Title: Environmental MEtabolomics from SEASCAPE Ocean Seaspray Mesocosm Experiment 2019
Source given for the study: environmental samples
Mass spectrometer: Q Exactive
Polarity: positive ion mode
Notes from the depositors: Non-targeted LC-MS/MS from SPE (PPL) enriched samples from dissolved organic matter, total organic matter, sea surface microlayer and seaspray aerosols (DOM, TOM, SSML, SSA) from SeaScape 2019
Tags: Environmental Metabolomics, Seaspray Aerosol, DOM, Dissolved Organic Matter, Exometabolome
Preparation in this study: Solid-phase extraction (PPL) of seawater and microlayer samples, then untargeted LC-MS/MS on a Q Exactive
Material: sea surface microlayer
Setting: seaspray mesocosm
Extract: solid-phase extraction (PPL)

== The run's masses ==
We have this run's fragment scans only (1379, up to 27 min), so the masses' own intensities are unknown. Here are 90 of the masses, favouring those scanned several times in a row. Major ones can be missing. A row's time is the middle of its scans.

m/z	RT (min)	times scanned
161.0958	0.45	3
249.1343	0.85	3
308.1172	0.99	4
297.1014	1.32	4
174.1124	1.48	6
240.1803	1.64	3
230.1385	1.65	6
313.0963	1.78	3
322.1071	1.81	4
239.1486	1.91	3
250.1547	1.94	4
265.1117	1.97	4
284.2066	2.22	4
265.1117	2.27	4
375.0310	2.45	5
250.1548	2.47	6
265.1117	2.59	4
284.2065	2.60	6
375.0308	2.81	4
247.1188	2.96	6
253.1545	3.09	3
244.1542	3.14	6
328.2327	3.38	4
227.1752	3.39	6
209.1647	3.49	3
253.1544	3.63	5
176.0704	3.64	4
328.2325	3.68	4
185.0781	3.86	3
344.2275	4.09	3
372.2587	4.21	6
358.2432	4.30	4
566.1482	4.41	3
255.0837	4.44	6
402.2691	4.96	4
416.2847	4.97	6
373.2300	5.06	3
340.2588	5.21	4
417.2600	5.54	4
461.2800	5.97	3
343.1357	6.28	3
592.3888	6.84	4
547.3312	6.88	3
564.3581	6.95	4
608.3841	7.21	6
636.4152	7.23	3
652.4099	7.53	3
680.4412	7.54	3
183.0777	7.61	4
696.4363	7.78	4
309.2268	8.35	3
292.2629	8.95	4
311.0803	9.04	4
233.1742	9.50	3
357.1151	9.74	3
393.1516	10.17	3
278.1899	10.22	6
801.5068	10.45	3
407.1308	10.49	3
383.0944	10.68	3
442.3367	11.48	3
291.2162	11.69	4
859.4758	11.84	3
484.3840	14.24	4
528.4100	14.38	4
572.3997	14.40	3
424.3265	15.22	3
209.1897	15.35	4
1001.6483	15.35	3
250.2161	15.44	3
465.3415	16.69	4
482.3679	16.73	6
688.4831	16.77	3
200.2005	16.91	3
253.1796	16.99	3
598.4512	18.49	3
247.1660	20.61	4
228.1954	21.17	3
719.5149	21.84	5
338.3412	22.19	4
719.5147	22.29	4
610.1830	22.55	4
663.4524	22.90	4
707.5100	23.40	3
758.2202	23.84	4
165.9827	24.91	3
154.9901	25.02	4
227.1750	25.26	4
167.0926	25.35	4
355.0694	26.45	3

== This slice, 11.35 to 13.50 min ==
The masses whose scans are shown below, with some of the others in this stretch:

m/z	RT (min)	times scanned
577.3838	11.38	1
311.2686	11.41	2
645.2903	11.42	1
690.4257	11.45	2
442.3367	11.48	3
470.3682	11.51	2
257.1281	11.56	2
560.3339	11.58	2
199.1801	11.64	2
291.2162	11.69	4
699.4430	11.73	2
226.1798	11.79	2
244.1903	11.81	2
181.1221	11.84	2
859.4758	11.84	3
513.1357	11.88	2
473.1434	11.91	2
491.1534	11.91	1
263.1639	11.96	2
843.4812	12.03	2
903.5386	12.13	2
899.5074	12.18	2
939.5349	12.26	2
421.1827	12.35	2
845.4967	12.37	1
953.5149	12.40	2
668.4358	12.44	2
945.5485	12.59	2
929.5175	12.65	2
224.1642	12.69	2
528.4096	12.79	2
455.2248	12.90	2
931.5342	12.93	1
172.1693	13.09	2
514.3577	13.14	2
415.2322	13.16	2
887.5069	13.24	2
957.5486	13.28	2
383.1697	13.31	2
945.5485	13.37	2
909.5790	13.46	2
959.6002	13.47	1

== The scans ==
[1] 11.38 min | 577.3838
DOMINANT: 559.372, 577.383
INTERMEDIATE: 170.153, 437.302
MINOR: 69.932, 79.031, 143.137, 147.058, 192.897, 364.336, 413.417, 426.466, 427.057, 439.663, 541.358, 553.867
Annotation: Tentative composition C32H53N2O7+. Another ion of the same compound would help confirm this.
Peaks: 577.383 precursor; 559.372 C32H51N2O6+ (H2O lost); 170.153 C10H20NO+

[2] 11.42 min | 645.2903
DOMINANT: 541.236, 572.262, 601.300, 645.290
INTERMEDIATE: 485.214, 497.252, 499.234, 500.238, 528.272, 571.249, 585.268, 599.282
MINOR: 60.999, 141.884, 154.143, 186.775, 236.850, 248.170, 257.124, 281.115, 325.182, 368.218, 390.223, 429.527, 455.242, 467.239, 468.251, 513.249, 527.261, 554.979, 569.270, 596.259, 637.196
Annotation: Ion C35H41N4O8+, likely [M+H]+ of C35H40N4O8; structure open.
Peaks: 645.290 precursor; 601.300 C34H41N4O6+ (CO2 lost); 585.268 C33H37N4O6+ (C2H4O2 lost); 572.262 C34H38NO7+ (CH3N3O lost); 528.272 C33H38NO5+ (C2H3N3O3 lost); 513.249 C30H33N4O4+ (C5H8O4 lost); 500.238 C26H34N3O7+ (C9H7NO lost); 485.214 C25H31N3O7+•; 468.251 C31H34NO3+ (C4H7N3O5 lost); 390.223 C17H32N3O7+; 257.124 C10H17N4O4+

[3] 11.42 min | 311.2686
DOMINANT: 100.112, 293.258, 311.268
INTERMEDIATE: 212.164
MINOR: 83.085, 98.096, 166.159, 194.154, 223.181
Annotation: Tentatively 1,8-diazacycloicosane-9,20-dione, O=C1CCCCCCCCCCC(=O)NCCCCCCN1 (C18H34N2O2, [M+H]+).
Peaks: 311.268 precursor; 293.258 C18H33N2O+ (H2O lost); 212.164 C12H22NO2+ (C6H13N lost); 166.159 C11H20N+ (C7H15NO2 lost); 100.112 C6H14N+
Chance of each structure for C18H34N2O2 [M+H]+: 1,8-diazacycloicosane-9,20-dione, O=C1CCCCCCCCCCC(=O)NCCCCCCN1 0.52; not listed 0.48

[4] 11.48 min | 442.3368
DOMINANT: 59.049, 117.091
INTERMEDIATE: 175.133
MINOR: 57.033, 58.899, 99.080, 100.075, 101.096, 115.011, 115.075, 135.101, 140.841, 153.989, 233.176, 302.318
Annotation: Likely PPG (7), CC(O)COC(C)COC(C)COC(C)COC(C)COC(C)COC(C)CO (C21H44O8, [M+NH4]+). Likely class: Organooxygen compounds.
Peaks: 175.133 C9H19O3+; 117.091 C6H13O2+; 115.075 C6H11O2+; 59.049 C3H7O+; 57.033 C3H5O+
Chance of each structure for C21H44O8 [M+NH4]+: PPG (7), CC(O)COC(C)COC(C)COC(C)COC(C)COC(C)COC(C)CO 0.86; CC(O)COCC(C)OCC(C)OCC(C)OCC(C)OCC(C)OCC(C)O 0.03; not listed 0.11

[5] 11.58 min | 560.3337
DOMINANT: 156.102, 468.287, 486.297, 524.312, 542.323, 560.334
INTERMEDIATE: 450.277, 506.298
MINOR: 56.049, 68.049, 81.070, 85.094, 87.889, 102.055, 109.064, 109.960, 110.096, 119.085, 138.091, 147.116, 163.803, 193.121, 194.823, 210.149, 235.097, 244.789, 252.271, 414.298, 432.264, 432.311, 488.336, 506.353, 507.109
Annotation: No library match. Tentative formulas, best first: C28H51NO8P+ 0.87; C33H47NNaO5+ 0.10. The first would be C28H50NO8P as [M+H]+. Under C28H51NO8P+: assigned product ions: 542.323 C28H49NO7P+, 524.312 C28H47NO6P+, 486.297 C25H45NO6P+, 468.287 C25H43NO5P+, 450.277 C25H41NO4P+, 432.264 C25H39NO3P+, 156.102 C8H14NO2+, 147.116 C11H15+, 138.091 C8H12NO+, 102.055 C4H8NO2+. Precursor loses H2O to 542.323, 2 H2O to 524.312.

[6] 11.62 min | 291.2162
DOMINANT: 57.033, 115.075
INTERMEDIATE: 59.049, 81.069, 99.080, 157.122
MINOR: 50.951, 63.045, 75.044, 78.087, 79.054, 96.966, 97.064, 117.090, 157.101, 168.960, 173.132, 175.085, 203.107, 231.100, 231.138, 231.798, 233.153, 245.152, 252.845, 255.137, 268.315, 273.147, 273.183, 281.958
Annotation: [M+H]+ of C15H30O5; a weak lead is C=CCOCC(C)OCC(C)OCC(C)OCC(C)O or something close to it.
Peaks: 173.132 C13H17+; 157.122 C9H17O2+ (C6H14O3 lost); 117.090 C6H13O2+ (C9H18O3 lost); 115.075 C6H11O2+ (C9H20O3 lost); 99.080 C6H11O+ (C9H20O4 lost); 97.064 C6H9O+; 81.069 C6H9+; 79.054 C6H7+; 75.044 C3H7O2+; 59.049 C3H7O+; 57.033 C3H5O+
Chance of each structure for C15H30O5 [M+H]+: C=CCOCC(C)OCC(C)OCC(C)OCC(C)O 0.40; 2-[2-[2-(2-prop-2-enoxypropoxy)propoxy]propoxy]propan-1-ol, C=CCOC(C)COC(C)COC(C)COC(C)CO 0.18; not listed 0.42

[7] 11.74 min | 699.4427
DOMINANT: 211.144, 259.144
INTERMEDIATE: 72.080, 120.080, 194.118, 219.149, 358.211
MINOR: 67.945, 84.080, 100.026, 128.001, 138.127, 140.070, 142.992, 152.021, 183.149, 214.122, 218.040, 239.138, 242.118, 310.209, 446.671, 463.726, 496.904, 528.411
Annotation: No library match. No confident formula. Fragments with one fitting formula: 120.080 C8H10N+, 72.080 C4H10N+.

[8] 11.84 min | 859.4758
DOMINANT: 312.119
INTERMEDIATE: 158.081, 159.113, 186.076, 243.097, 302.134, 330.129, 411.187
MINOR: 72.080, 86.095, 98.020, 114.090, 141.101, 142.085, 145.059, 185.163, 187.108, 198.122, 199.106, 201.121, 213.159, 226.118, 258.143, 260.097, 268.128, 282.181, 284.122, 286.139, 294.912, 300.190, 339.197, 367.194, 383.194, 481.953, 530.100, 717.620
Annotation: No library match. No confident formula. Fragments with one fitting formula: 159.113 C7H15N2O2+, 158.081 C7H12NO3+.

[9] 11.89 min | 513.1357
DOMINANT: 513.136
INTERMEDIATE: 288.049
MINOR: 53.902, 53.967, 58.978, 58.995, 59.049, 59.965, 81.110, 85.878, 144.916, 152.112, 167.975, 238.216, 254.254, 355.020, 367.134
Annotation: Tentative composition C24H26NaO11+. A better scan would help confirm this.

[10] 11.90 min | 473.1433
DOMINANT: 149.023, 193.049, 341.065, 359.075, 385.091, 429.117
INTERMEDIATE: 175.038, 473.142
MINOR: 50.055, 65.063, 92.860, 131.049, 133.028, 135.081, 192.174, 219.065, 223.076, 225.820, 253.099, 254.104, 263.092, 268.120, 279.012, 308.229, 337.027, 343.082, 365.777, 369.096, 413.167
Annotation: [M+H]+ of C24H24O10; a weak lead is O=C1OCCOCCOC(=O)c2cccc(c2)C(=O)OCCOCCOC(=O)c2cccc1c2 or something close to it.
Peaks: 473.142 precursor; 429.117 C22H21O9+ (C2H4O lost); 385.091 C20H17O8+ (C4H8O2 lost); 359.075 C18H15O8+ (C6H10O2 lost); 341.065 C18H13O7+ (C6H12O3 lost); 219.065 C12H11O4+; 193.049 C10H9O4+; 175.038 C10H7O3+; 149.023 C8H5O3+

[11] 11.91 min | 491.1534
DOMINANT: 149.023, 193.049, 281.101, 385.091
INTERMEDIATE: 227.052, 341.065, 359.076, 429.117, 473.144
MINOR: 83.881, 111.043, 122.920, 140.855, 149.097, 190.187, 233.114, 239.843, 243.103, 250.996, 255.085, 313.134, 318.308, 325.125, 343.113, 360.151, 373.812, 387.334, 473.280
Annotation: [M+H]+ of C24H26O11; a weak lead is O=C(OCCO)c1ccc(C(=O)OCCOC(=O)c2ccc(C(=O)OCCOCCO)cc2)cc1 or something close to it.
Peaks: 473.144 C24H25O10+ (H2O lost); 429.117 C22H21O9+ (C2H6O2 lost); 385.091 C20H17O8+ (C4H10O3 lost); 359.076 C18H15O8+ (C6H12O3 lost); 341.065 C18H13O7+ (C6H14O4 lost); 281.101 C14H17O6+; 193.049 C10H9O4+; 149.023 C8H5O3+
Chance of each structure for C24H26O11 [M+H]+: O=C(OCCO)c1ccc(C(=O)OCCOC(=O)c2ccc(C(=O)OCCOCCO)cc2)cc1 0.24; not listed 0.76

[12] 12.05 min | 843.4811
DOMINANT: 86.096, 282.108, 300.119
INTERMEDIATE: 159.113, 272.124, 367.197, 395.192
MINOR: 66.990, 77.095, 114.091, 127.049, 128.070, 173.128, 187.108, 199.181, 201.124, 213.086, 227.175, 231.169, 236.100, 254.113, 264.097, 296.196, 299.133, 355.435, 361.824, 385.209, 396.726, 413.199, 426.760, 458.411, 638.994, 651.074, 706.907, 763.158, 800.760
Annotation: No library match. No confident formula. Fragments with one fitting formula: 159.113 C7H15N2O2+, 86.096 C5H12N+.

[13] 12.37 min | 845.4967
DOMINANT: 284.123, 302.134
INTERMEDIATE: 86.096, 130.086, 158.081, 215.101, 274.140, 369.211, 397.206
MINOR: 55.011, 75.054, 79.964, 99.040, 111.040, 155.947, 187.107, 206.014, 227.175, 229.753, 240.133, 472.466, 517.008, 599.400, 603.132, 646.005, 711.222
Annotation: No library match. No confident formula. Fragments with one fitting formula: 158.081 C7H12NO3+, 130.086 C6H12NO2+, 86.096 C5H12N+.

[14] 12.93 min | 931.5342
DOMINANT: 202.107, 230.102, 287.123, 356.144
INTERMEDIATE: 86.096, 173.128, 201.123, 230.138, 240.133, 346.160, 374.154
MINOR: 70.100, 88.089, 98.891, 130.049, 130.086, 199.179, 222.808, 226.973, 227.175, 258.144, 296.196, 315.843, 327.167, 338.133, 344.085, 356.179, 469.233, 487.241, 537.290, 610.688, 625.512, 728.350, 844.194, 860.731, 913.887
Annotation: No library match. No confident formula. Fragments with one fitting formula: 173.128 C8H17N2O2+, 130.086 C6H12NO2+, 130.049 C5H8NO3+, 86.096 C5H12N+.

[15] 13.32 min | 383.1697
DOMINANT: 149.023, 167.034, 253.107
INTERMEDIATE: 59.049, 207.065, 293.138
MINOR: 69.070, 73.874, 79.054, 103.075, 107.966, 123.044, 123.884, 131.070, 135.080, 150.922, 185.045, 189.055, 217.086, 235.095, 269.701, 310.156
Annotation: Ion C19H27O8+, likely [M+H]+ of C19H26O8; structure open. Likely class: Benzene and substituted derivatives.
Peaks: 293.138 C16H21O5+ (C3H6O3 lost); 253.107 C13H17O5+ (C6H10O3 lost); 207.065 C11H11O4+ (C8H16O4 lost); 185.045 C8H9O5+ (C11H18O3 lost); 167.034 C8H7O4+; 149.023 C8H5O3+; 131.070 C6H11O3+; 123.044 C7H7O2+; 79.054 C6H7+; 69.070 C5H9+; 59.049 C3H7O+

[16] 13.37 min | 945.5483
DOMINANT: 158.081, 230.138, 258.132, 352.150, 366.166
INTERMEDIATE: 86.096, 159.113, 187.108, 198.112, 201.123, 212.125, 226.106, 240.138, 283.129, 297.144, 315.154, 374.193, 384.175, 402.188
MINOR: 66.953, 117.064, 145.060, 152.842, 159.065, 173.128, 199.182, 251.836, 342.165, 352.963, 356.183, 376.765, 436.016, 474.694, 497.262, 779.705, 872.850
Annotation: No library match. No confident formula. Fragments with one fitting formula: 173.128 C8H17N2O2+, 159.113 C7H15N2O2+, 158.081 C7H12NO3+, 86.096 C5H12N+.

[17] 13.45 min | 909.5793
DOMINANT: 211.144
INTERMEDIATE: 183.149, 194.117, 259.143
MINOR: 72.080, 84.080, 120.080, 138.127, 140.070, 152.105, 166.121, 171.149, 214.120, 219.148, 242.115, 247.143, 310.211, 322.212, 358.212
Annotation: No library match. No confident formula. Fragments with one fitting formula: 140.070 C7H10NO2+, 120.080 C8H10N+, 72.080 C4H10N+.

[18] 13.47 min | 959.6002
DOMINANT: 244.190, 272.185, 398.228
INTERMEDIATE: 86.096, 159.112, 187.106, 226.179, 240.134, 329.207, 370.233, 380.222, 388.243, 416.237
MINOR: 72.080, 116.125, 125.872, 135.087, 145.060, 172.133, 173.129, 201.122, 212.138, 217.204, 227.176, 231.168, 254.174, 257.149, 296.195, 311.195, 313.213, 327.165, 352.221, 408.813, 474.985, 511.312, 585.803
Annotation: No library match. No confident formula. Fragments with one fitting formula: 172.133 C9H18NO2+, 86.096 C5H12N+.

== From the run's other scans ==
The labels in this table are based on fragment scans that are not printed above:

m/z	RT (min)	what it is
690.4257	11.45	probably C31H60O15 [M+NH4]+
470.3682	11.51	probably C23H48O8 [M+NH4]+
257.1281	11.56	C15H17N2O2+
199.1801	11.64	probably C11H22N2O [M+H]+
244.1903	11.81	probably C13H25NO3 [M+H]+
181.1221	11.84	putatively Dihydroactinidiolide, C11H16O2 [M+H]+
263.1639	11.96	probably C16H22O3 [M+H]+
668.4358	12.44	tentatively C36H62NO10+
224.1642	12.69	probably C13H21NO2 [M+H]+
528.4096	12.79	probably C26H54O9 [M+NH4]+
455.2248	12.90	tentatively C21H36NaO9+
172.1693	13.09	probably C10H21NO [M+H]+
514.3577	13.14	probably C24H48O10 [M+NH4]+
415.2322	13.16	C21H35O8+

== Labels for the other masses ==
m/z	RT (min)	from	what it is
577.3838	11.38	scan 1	tentatively C32H53N2O7+
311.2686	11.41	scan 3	tentatively 1,8-diazacycloicosane-9,20-dione, C18H34N2O2 [M+H]+, usually a lab contaminant
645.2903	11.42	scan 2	probably C35H40N4O8 [M+H]+
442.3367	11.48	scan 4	likely PPG (7), C21H44O8 [M+NH4]+, usually a lab contaminant
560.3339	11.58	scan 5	not assigned
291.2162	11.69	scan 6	tentatively C=CCOCC(C)OCC(C)OCC(C)OCC(C)O or an isomer, C15H30O5 [M+H]+, usually a lab contaminant
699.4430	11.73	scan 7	not assigned
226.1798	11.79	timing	probably [M+H-H2O]+ of the molecule that gives 244.1903 (C13H25NO3)
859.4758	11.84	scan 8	not assigned
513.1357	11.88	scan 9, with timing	probably [M+Na]+ of the molecule that gives 491.1534 (C24H26O11), usually a lab contaminant
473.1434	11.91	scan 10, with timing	tentatively O=C1OCCOCCOC(=O)c2cccc(c2)C(=O)OCCOCCOC(=O)c2cccc1c2 or an isomer, C24H24O10 [M+H]+, usually a lab contaminant, though it may just be [M+H-H2O]+ of the molecule that gives 491.1534 (C24H26O11), usually a lab contaminant
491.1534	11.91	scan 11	tentatively O=C(OCCO)c1ccc(C(=O)OCCOC(=O)c2ccc(C(=O)OCCOCCO)cc2)cc1 or an isomer, C24H26O11 [M+H]+, usually a lab contaminant
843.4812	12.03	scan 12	not assigned
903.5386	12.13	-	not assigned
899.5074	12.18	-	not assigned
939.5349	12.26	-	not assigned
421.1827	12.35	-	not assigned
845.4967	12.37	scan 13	not assigned
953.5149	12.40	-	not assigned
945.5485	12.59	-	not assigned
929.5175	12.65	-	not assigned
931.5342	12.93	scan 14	not assigned
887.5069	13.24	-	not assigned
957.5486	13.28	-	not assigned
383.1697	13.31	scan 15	probably C19H26O8 [M+H]+
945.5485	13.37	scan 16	not assigned
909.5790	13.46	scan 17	not assigned
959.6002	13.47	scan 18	not assigned

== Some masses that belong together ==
- At 11.81 min, 2 masses probably come from one molecule, C13H25NO3: 244.1903 [M+H]+ and 226.1798 [M+H-H2O]+.
- At 11.91 min, 2 masses probably come from one molecule, tentatively O=C(OCCO)c1ccc(C(=O)OCCOC(=O)c2ccc(C(=O)OCCOCCO)cc2)cc1 or an isomer (C24H26O11), usually a lab contaminant: 491.1534 [M+H]+ and 513.1357 [M+Na]+.